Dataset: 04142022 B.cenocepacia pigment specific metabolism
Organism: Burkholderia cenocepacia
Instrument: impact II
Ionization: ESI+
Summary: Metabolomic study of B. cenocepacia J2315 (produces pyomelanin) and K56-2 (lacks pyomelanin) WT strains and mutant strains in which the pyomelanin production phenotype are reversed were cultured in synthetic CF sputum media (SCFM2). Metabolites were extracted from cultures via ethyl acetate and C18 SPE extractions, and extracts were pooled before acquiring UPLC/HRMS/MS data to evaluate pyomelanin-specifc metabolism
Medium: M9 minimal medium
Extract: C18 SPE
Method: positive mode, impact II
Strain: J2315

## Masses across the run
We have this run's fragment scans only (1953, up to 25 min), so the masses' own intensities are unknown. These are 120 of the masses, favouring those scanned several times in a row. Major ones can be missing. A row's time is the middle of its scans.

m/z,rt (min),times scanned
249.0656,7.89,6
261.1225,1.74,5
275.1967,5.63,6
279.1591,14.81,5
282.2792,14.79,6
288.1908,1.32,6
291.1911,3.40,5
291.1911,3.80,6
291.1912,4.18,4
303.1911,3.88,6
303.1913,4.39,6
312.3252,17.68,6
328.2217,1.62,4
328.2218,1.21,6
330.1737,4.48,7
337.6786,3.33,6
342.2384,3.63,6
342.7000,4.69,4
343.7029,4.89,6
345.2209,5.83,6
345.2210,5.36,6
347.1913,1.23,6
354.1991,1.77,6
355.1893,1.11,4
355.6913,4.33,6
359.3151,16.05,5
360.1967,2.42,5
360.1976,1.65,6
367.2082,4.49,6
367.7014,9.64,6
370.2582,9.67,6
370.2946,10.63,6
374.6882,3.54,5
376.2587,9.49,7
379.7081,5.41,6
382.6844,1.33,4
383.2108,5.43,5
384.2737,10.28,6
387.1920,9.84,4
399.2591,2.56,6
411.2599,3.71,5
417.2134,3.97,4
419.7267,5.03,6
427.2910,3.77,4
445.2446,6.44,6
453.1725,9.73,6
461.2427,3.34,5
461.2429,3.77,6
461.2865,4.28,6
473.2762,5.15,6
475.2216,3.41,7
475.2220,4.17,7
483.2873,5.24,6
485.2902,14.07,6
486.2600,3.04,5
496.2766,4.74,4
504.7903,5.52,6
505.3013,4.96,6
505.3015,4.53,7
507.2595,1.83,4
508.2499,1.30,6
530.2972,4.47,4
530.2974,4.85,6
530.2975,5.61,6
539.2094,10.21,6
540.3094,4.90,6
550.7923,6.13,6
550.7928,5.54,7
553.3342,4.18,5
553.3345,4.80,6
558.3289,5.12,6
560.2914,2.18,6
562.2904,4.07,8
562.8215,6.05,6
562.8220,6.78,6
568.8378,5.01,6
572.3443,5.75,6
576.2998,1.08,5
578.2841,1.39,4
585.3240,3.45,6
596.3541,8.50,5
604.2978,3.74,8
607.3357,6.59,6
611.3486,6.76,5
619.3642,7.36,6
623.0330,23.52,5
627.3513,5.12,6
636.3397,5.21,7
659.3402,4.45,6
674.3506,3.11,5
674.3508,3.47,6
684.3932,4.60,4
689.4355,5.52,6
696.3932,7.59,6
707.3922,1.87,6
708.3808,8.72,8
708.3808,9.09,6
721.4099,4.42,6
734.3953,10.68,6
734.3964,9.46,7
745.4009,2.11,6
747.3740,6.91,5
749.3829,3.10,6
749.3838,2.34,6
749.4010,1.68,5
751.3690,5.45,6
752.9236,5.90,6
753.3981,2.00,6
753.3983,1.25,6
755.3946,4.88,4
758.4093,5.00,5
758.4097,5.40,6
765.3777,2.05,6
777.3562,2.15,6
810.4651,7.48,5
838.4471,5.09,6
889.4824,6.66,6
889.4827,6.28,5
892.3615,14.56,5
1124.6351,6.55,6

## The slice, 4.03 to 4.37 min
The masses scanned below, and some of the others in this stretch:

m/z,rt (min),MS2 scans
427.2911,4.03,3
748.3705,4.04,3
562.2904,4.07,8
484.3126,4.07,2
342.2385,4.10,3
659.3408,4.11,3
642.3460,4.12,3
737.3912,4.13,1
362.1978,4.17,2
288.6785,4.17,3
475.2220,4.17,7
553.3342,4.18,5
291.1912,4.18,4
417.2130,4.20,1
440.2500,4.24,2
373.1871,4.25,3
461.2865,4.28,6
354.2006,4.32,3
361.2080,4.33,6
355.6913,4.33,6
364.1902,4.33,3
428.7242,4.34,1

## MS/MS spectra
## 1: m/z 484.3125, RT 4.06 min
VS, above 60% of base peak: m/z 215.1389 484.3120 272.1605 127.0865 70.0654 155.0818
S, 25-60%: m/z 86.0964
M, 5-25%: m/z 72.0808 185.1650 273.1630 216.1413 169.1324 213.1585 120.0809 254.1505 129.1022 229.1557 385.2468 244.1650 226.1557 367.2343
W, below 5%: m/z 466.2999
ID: Ion C23H42N5O6+, likely [M+H]+ of C23H41N5O6; structure open. Class: Polypeptides.
Peak assignments:
- 70.0654: C4H8N+
- 72.0808: C4H10N+
- 86.0964: C5H12N+
- 120.0809: C8H10N+
- 127.0865: C6H11N2O+
- 129.1022: C6H13N2O+
- 155.0818: C7H11N2O2+
- 185.1650: C10H21N2O+
- 215.1389: C10H19N2O3+
- 226.1557: C11H20N3O2+
- 229.1557: C11H21N2O3+
- 244.1650: C11H22N3O3+
- 254.1505: C12H20N3O3+
- 272.1605: C12H22N3O4+
- 367.2343: C18H31N4O4+ (loss of C5H11NO2)
- 484.3120: precursor
Ranked candidates for C23H41N5O6 [M+H]+:
- CC(C)CC(NC(=O)C(N)C(C)C)C(=O)NCC(=O)N1CCCC1C(=O)NC(C(=O)O)C(C)C, p=0.47
- CCC(C)C(NC(=O)C(N)C(C)C)C(=O)NCC(=O)N1CCCC1C(=O)NC(C(=O)O)C(C)C (in silico), p=0.04
- CCC(C)C(N)C(=O)NC(C(=O)NCC(=O)N1CCCC1C(=O)NC(C(=O)O)C(C)C)C(C)C (in silico), p=0.04
- not listed, p=0.45

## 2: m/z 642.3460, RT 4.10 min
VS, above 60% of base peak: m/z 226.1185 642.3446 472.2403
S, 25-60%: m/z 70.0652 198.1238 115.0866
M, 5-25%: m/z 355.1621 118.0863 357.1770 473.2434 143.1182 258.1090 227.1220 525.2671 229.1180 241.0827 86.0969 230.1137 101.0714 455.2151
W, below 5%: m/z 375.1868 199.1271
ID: Ion C28H48N7O10+, likely [M+H]+ of C28H47N7O10; structure open.
Peak assignments:
- 70.0652: C4H8N+
- 86.0969: C5H12N+
- 101.0714: C4H9N2O+
- 115.0866: C5H11N2O+
- 118.0863: C5H12NO2+
- 143.1182: C7H15N2O+
- 198.1238: C9H16N3O2+
- 226.1185: C10H16N3O3+
- 229.1180: C10H17N2O4+
- 230.1137: C9H16N3O4+
- 355.1621: C15H23N4O6+
- 375.1868: C15H27N4O7+
- 472.2403: C20H34N5O8+ (loss of C8H14N2O2)
- 642.3446: precursor

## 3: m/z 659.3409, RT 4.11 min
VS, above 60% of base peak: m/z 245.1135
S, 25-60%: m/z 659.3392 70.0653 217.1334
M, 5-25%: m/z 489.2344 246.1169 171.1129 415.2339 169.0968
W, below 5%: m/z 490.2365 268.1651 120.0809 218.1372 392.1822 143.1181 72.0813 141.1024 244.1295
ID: [M+H]+ of C32H46N6O9; probably CC(NC(=O)C(N)C(C)C)C(=O)N1CCCC1C(=O)NC(Cc1ccccc1)C(=O)N1CCCC1C(=O)NC(CCC(=O)O)C(=O)O or a near isomer. Class: Carboxylic acids and derivatives.
Peak assignments:
- 70.0653: C4H8N+
- 169.0968: C8H13N2O2+
- 171.1129: C8H15N2O2+
- 217.1334: C13H17N2O+
- 489.2344: C24H33N4O7+ (loss of C8H14N2O2)
- 659.3392: precursor

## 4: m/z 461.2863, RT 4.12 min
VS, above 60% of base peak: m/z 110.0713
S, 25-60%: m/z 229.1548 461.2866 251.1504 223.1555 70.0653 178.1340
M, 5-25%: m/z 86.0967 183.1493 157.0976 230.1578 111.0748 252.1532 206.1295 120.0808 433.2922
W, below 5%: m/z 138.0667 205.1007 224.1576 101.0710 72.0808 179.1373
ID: Low-mass fragments fit 157.0976 C7H13N2O2+, 120.0808 C8H10N+, 110.0713 C5H8N3+, 86.0967 C5H12N+, 70.0653 C4H8N+. Ranked ion formulas (unconfirmed): C23H37N6O4+, score 0.10.

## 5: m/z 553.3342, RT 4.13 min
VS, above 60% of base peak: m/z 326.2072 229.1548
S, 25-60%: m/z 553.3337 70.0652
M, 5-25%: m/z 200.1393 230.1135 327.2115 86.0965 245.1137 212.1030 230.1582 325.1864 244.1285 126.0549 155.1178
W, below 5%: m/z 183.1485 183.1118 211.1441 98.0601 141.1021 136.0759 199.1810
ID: Ion C26H45N6O7+, likely [M+H]+ of C26H44N6O7; structure open. Class: Polypeptides. This scan alone may not settle the call.
Peak assignments:
- 70.0652: C4H8N+
- 86.0965: C5H12N+
- 126.0549: C6H8NO2+
- 155.1178: C8H15N2O+
- 183.1485: C10H19N2O+
- 200.1393: C9H18N3O2+
- 211.1441: C11H19N2O2+
- 212.1030: C9H14N3O3+
- 229.1548: C11H21N2O3+
- 230.1135: C9H16N3O4+
- 244.1285: C10H18N3O4+
- 325.1864: C15H25N4O4+
- 326.2072: C16H28N3O4+
- 553.3337: precursor

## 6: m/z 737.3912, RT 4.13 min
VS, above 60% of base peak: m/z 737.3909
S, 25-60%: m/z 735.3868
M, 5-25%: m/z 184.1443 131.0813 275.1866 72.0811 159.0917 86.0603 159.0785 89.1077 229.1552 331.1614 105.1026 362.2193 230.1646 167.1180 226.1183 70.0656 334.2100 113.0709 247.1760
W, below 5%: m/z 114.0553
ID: Low-mass fragments fit 167.1180 C9H15N2O+, 159.0917 C10H11N2+, 131.0813 C5H11N2O2+, 114.0553 C5H8NO2+, 113.0709 C5H9N2O+, 105.1026 C4H13N2O+, 89.1077 C4H13N2+, 86.0603 C4H8NO+, 72.0811 C4H10N+, 70.0656 C4H8N+.

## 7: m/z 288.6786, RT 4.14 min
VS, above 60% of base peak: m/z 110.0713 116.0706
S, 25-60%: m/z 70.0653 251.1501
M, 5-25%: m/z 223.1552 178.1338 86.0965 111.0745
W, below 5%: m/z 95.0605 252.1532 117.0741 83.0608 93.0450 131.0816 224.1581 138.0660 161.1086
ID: Low-mass fragments fit 86.0965 C5H12N+, 70.0653 C4H8N+.

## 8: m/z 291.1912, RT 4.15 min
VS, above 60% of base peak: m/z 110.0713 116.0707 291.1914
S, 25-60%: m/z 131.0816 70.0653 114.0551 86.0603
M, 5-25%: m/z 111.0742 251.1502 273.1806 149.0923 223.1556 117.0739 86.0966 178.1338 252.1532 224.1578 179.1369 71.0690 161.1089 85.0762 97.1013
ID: Tentative composition C13H27N2O5+.
Peak assignments:
- 70.0653: C4H8N+
- 85.0762: C4H9N2+
- 86.0603: C4H8NO+
- 86.0966: C5H12N+
- 97.1013: C7H13+ (loss of C6H14N2O5)
- 114.0551: C5H8NO2+ (loss of C8H19NO3)
- 116.0707: C5H10NO2+ (loss of C8H17NO3)
- 131.0816: C5H11N2O2+ (loss of C8H16O3)
- 149.0923: C5H13N2O3+ (loss of C8H14O2)
- 273.1806: C13H25N2O4+ (loss of H2O)
- 291.1914: precursor

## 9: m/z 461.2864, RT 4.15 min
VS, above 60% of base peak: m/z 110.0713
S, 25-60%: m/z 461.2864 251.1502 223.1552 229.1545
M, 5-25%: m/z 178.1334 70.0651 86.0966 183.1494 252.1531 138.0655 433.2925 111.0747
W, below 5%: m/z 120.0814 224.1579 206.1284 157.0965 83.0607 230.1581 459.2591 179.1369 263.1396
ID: Tentative composition C23H37N6O4+.
Peak assignments:
- 70.0651: C4H8N+
- 86.0966: C5H12N+
- 110.0713: C5H8N3+
- 120.0814: C8H10N+
- 138.0655: C6H8N3O+
- 157.0965: C7H13N2O2+
- 178.1334: C10H16N3+
- 183.1494: C10H19N2O+
- 206.1284: C11H16N3O+
- 223.1552: C11H19N4O+
- 229.1545: C11H21N2O3+
- 251.1502: C12H19N4O2+
- 433.2925: C22H37N6O3+ (loss of CO)
- 461.2864: precursor

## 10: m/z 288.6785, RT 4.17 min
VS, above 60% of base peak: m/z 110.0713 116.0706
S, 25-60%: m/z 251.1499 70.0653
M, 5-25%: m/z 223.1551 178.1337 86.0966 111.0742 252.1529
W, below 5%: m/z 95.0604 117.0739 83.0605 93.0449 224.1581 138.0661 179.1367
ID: Low-mass fragments fit 86.0966 C5H12N+, 70.0653 C4H8N+.

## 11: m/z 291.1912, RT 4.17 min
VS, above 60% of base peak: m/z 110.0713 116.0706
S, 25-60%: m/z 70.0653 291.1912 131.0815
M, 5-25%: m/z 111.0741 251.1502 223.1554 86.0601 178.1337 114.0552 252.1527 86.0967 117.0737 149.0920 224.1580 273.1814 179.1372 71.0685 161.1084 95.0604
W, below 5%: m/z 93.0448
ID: Tentative composition C13H27N2O5+.
Peak assignments:
- 70.0653: C4H8N+
- 86.0601: C4H8NO+
- 86.0967: C5H12N+
- 93.0448: C5H5N2+
- 95.0604: C5H7N2+
- 114.0552: C5H8NO2+ (loss of C8H19NO3)
- 116.0706: C5H10NO2+ (loss of C8H17NO3)
- 131.0815: C5H11N2O2+ (loss of C8H16O3)
- 149.0920: C5H13N2O3+ (loss of C8H14O2)
- 273.1814: C13H25N2O4+ (loss of H2O)
- 291.1912: precursor

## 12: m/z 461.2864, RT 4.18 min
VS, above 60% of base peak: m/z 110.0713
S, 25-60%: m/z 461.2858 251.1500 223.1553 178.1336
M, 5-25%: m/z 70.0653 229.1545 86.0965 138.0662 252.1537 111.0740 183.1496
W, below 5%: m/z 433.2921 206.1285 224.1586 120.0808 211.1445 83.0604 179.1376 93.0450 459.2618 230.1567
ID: Low-mass fragments fit 138.0662 C6H8N3O+, 110.0713 C5H8N3+, 86.0965 C5H12N+, 70.0653 C4H8N+. Ranked ion formulas (unconfirmed): C23H37N6O4+, score 0.09.

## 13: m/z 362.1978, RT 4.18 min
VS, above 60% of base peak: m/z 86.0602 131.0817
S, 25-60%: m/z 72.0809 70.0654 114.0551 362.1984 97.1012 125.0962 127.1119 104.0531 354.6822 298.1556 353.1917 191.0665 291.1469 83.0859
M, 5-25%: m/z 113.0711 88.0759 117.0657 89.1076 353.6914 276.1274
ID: Low-mass fragments fit 131.0817 C5H11N2O2+, 127.1119 C8H15O+, 125.0962 C8H13O+, 117.0657 C4H9N2O2+, 114.0551 C5H8NO2+, 113.0711 C5H9N2O+, 97.1012 C7H13+, 89.1076 C4H13N2+, 88.0759 C4H10NO+, 86.0602 C4H8NO+, 83.0859 C6H11+, 72.0809 C4H10N+, 70.0654 C4H8N+.

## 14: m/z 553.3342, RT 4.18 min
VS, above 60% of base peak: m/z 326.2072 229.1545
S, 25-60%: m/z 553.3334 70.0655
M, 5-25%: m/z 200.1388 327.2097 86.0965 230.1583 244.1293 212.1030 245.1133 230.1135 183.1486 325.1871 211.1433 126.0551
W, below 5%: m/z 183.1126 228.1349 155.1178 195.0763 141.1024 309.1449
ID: [M+H]+ of C26H44N6O7; a weak lead is CCC(C)C(NC(=O)C(N)CC(N)=O)C(=O)N1CCCC1C(=O)N1CCCC1C(=O)NC(CC(C)C)C(=O)O or something close to it. Class: Polypeptides.
Peak assignments:
- 70.0655: C4H8N+
- 86.0965: C5H12N+
- 126.0551: C6H8NO2+
- 183.1486: C10H19N2O+
- 200.1388: C9H18N3O2+
- 211.1433: C11H19N2O2+
- 212.1030: C9H14N3O3+
- 229.1545: C11H21N2O3+
- 230.1135: C9H16N3O4+
- 244.1293: C10H18N3O4+
- 245.1133: C10H17N2O5+
- 325.1871: C15H25N4O4+
- 326.2072: C16H28N3O4+
- 553.3334: precursor

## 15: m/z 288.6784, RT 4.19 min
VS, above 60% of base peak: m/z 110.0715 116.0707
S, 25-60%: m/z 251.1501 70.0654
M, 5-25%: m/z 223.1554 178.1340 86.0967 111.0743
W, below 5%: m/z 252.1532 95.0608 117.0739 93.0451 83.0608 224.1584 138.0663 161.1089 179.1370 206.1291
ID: Low-mass fragments fit 86.0967 C5H12N+, 70.0654 C4H8N+.

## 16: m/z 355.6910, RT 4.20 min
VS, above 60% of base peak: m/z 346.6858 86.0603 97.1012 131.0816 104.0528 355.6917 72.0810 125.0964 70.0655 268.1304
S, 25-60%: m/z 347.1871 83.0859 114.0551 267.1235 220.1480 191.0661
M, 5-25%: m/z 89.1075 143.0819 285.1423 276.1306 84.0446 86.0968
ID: Low-mass fragments fit 143.0819 C6H11N2O2+, 131.0816 C5H11N2O2+, 125.0964 C8H13O+, 114.0551 C5H8NO2+, 97.1012 C7H13+, 89.1075 C4H13N2+, 86.0968 C5H12N+, 86.0603 C4H8NO+, 84.0446 C4H6NO+, 83.0859 C6H11+, 72.0810 C4H10N+, 70.0655 C4H8N+.

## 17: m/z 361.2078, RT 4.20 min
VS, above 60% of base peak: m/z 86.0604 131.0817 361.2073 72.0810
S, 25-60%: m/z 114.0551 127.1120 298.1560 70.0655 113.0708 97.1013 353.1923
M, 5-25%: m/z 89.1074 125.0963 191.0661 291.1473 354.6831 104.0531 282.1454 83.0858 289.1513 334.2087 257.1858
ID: Tentative composition C15H29N4O6+. This spectrum alone may not be enough to confirm it.
Peak assignments:
- 70.0655: C4H8N+
- 72.0810: C4H10N+
- 83.0858: C6H11+
- 86.0604: C4H8NO+
- 89.1074: C4H13N2+
- 97.1013: C7H13+
- 113.0708: C5H9N2O+
- 114.0551: C5H8NO2+
- 125.0963: C8H13O+
- 127.1120: C8H15O+
- 131.0817: C5H11N2O2+
- 191.0661: C6H11N2O5+ (loss of C9H18N2O)
- 257.1858: C13H25N2O3+ (loss of C2H4N2O3)
- 282.1454: C13H20N3O4+
- 289.1513: C11H21N4O5+ (loss of C4H8O)
- 361.2073: precursor
Ranked candidates for C15H28N4O6 [M+H]+:
- Ile-Gln-Thr, CCC(C)C(N)C(=O)NC(CCC(N)=O)C(=O)NC(C(=O)O)C(C)O, p=0.17
- Leu-Gln-Thr, CC(C)CC(N)C(=O)NC(CCC(N)=O)C(=O)NC(C(=O)O)C(C)O, p=0.05
- not listed, p=0.78

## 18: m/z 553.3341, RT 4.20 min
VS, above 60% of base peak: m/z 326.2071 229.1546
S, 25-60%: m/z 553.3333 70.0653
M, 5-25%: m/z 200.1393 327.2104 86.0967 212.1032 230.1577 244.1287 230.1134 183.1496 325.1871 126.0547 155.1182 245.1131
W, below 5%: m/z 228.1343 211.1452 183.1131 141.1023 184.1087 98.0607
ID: [M+H]+ of C26H44N6O7; a weak lead is CCC(C)C(NC(=O)C(N)CC(N)=O)C(=O)N1CCCC1C(=O)N1CCCC1C(=O)NC(CC(C)C)C(=O)O or something close to it. Class: Polypeptides.
Peak assignments:
- 70.0653: C4H8N+
- 86.0967: C5H12N+
- 126.0547: C6H8NO2+
- 141.1023: C7H13N2O+
- 155.1182: C8H15N2O+
- 183.1131: C9H15N2O2+
- 183.1496: C10H19N2O+
- 200.1393: C9H18N3O2+
- 211.1452: C11H19N2O2+
- 212.1032: C9H14N3O3+
- 228.1343: C10H18N3O3+
- 229.1546: C11H21N2O3+
- 230.1134: C9H16N3O4+
- 244.1287: C10H18N3O4+
- 245.1131: C10H17N2O5+
- 325.1871: C15H25N4O4+
- 326.2071: C16H28N3O4+
- 553.3333: precursor

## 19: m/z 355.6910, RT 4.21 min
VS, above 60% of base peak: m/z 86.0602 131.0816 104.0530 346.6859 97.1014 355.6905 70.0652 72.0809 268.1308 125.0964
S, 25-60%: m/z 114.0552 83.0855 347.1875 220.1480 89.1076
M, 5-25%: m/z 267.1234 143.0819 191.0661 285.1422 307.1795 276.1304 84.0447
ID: Low-mass fragments fit 143.0819 C6H11N2O2+, 131.0816 C5H11N2O2+, 125.0964 C8H13O+, 114.0552 C5H8NO2+, 97.1014 C7H13+, 89.1076 C4H13N2+, 86.0602 C4H8NO+, 84.0447 C4H6NO+, 83.0855 C6H11+, 72.0809 C4H10N+, 70.0652 C4H8N+.

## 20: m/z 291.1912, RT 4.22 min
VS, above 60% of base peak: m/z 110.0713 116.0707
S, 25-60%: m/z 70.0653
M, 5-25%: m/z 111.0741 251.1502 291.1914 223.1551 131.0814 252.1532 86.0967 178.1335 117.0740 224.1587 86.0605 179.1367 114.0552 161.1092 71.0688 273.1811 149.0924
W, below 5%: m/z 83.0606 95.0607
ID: Tentative composition C13H27N2O5+.

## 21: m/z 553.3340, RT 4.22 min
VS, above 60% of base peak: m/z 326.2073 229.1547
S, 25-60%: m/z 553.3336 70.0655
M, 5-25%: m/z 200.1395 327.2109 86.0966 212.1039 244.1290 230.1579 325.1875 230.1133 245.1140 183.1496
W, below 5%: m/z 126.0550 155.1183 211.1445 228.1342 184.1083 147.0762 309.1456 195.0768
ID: [M+H]+ of C26H44N6O7; a weak lead is CCC(C)C(NC(=O)C(N)CC(N)=O)C(=O)N1CCCC1C(=O)N1CCCC1C(=O)NC(CC(C)C)C(=O)O or something close to it. Class: Polypeptides.
Peak assignments:
- 70.0655: C4H8N+
- 86.0966: C5H12N+
- 126.0550: C6H8NO2+
- 155.1183: C8H15N2O+
- 183.1496: C10H19N2O+
- 200.1395: C9H18N3O2+
- 211.1445: C11H19N2O2+
- 212.1039: C9H14N3O3+
- 229.1547: C11H21N2O3+
- 230.1133: C9H16N3O4+
- 244.1290: C10H18N3O4+
- 325.1875: C15H25N4O4+
- 326.2073: C16H28N3O4+
- 553.3336: precursor

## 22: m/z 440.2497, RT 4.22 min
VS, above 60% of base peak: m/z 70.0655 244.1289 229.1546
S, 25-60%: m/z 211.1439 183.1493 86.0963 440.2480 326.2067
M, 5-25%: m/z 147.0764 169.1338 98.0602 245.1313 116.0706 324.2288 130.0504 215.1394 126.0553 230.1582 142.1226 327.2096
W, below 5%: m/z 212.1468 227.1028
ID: Ion C20H34N5O6+, likely [M+H]+ of C20H33N5O6; structure open. Class: Polypeptides.
Peak assignments:
- 70.0655: C4H8N+
- 86.0963: C5H12N+
- 98.0602: C5H8NO+
- 116.0706: C5H10NO2+
- 126.0553: C6H8NO2+
- 130.0504: C5H8NO3+
- 142.1226: C8H16NO+
- 147.0764: C5H11N2O3+
- 169.1338: C9H17N2O+
- 183.1493: C10H19N2O+
- 211.1439: C11H19N2O2+
- 215.1394: C10H19N2O3+
- 227.1028: C10H15N2O4+
- 229.1546: C11H21N2O3+
- 244.1289: C10H18N3O4+ (loss of C10H16N2O2)
- 324.2288: C17H30N3O3+ (loss of C3H4N2O3)
- 326.2067: C16H28N3O4+ (loss of C4H6N2O2)
- 440.2480: precursor
Ranked candidates for C20H33N5O6 [M+H]+:
- CC(C)C(NC(=O)C1CCCN1)C(=O)N1CCCC1C(=O)NC(CCC(N)=O)C(=O)O (in silico), p=0.07
- CC(C)C(N)C(=O)N1CCCC1C(=O)N1CCCC1C(=O)NC(CCC(N)=O)C(=O)O (in silico), p=0.03
- not listed, p=0.90

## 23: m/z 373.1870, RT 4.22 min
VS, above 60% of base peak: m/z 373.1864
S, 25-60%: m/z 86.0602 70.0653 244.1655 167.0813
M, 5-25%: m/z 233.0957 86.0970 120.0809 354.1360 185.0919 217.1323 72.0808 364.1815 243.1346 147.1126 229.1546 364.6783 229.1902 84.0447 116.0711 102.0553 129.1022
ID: Tentative composition C19H25N4O4+. This ion alone may not settle the call.
Peak assignments:
- 70.0653: C4H8N+
- 72.0808: C4H10N+
- 84.0447: C4H6NO+
- 86.0602: C4H8NO+
- 86.0970: C5H12N+
- 102.0553: C4H8NO2+
- 116.0711: C5H10NO2+
- 120.0809: C8H10N+
- 129.1022: C6H13N2O+
- 147.1126: C6H15N2O2+
- 167.0813: C8H11N2O2+
- 185.0919: C8H13N2O3+ (loss of C11H12N2O)
- 229.1546: C11H21N2O3+ (loss of C8H4N2O)
- 233.0957: C17H13O+
- 243.1346: C11H19N2O4+ (loss of C8H6N2)
- 373.1864: precursor

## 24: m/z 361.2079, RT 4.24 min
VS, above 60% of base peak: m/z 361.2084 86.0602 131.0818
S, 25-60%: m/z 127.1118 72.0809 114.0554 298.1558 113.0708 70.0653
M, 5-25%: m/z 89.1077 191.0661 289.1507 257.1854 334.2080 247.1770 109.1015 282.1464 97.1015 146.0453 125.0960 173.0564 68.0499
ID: Tentative composition C15H29N4O6+. This spectrum alone may not be enough to confirm it.
Peak assignments:
- 68.0499: C4H6N+
- 70.0653: C4H8N+
- 72.0809: C4H10N+
- 86.0602: C4H8NO+
- 89.1077: C4H13N2+
- 97.1015: C7H13+
- 109.1015: C8H13+
- 113.0708: C5H9N2O+
- 114.0554: C5H8NO2+
- 125.0960: C8H13O+
- 127.1118: C8H15O+
- 131.0818: C5H11N2O2+
- 146.0453: C5H8NO4+
- 173.0564: C6H9N2O4+ (loss of C9H20N2O2)
- 191.0661: C6H11N2O5+ (loss of C9H18N2O)
- 247.1770: C10H23N4O3+ (loss of C5H6O3)
- 257.1854: C13H25N2O3+ (loss of C2H4N2O3)
- 289.1507: C11H21N4O5+ (loss of C4H8O)
- 361.2084: precursor
Ranked candidates for C15H28N4O6 [M+H]+:
- Ile-Gln-Thr, CCC(C)C(N)C(=O)NC(CCC(N)=O)C(=O)NC(C(=O)O)C(C)O, p=0.15
- Leu-Gln-Thr, CC(C)CC(N)C(=O)NC(CCC(N)=O)C(=O)NC(C(=O)O)C(C)O, p=0.05
- not listed, p=0.80

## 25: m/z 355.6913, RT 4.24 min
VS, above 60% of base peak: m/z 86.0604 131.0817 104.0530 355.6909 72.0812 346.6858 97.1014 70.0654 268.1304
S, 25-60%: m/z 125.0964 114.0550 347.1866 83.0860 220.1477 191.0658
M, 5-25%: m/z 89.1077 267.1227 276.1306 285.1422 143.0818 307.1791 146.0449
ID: Low-mass fragments fit 143.0818 C6H11N2O2+, 131.0817 C5H11N2O2+, 125.0964 C8H13O+, 114.0550 C5H8NO2+, 97.1014 C7H13+, 89.1077 C4H13N2+, 86.0604 C4H8NO+, 83.0860 C6H11+, 72.0812 C4H10N+, 70.0654 C4H8N+.

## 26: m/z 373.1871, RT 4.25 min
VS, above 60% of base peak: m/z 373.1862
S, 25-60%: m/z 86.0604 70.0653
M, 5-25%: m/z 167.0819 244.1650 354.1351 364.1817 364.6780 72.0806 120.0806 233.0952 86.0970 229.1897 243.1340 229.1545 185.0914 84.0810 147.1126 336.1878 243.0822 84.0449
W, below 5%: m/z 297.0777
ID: Tentative composition C19H25N4O4+. This ion alone may not settle the call.
Peak assignments:
- 70.0653: C4H8N+
- 72.0806: C4H10N+
- 84.0449: C4H6NO+
- 84.0810: C5H10N+
- 86.0604: C4H8NO+
- 86.0970: C5H12N+
- 120.0806: C8H10N+
- 147.1126: C6H15N2O2+
- 167.0819: C8H11N2O2+
- 185.0914: C8H13N2O3+ (loss of C11H12N2O)
- 229.1545: C11H21N2O3+ (loss of C8H4N2O)
- 233.0952: C17H13O+
- 243.1340: C11H19N2O4+ (loss of C8H6N2)
- 373.1862: precursor

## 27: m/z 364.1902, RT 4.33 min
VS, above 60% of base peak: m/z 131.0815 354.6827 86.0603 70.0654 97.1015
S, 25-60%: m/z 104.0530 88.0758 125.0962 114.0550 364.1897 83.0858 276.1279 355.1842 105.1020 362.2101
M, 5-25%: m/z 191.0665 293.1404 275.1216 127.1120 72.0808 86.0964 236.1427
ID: Low-mass fragments fit 131.0815 C5H11N2O2+, 127.1120 C8H15O+, 125.0962 C8H13O+, 114.0550 C5H8NO2+, 105.1020 C4H13N2O+, 97.1015 C7H13+, 88.0758 C4H10NO+, 86.0964 C5H12N+, 86.0603 C4H8NO+, 83.0858 C6H11+, 72.0808 C4H10N+, 70.0654 C4H8N+.

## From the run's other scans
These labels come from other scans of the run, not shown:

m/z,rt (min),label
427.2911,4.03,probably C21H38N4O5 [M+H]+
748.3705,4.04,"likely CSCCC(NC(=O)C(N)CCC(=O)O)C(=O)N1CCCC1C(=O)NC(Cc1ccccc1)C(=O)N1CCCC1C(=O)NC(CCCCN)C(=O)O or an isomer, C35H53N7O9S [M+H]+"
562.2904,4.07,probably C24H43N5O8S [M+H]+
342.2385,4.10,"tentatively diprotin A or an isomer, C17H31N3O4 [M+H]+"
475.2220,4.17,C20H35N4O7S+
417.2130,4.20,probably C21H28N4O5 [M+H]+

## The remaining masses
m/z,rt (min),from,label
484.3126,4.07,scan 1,probably C23H41N5O6 [M+H]+
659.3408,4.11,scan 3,"likely CC(NC(=O)C(N)C(C)C)C(=O)N1CCCC1C(=O)NC(Cc1ccccc1)C(=O)N1CCCC1C(=O)NC(CCC(=O)O)C(=O)O or an isomer, C32H46N6O9 [M+H]+"
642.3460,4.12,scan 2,probably C28H47N7O10 [M+H]+
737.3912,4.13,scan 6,unknown
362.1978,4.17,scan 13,unknown
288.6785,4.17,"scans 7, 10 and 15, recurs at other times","unknown (perhaps background, or a peak's tail)"
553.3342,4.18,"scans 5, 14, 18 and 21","tentatively CCC(C)C(NC(=O)C(N)CC(N)=O)C(=O)N1CCCC1C(=O)N1CCCC1C(=O)NC(CC(C)C)C(=O)O or an isomer, C26H44N6O7 [M+H]+"
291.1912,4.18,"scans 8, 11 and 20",tentatively C13H27N2O5+
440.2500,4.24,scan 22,probably C20H33N5O6 [M+H]+
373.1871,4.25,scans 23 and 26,tentatively C19H25N4O4+
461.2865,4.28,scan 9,tentatively C23H37N6O4+
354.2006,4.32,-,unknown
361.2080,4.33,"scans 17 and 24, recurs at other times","tentatively C15H29N4O6+ (perhaps background, or a peak's tail)"
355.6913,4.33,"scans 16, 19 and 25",unknown
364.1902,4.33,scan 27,unknown
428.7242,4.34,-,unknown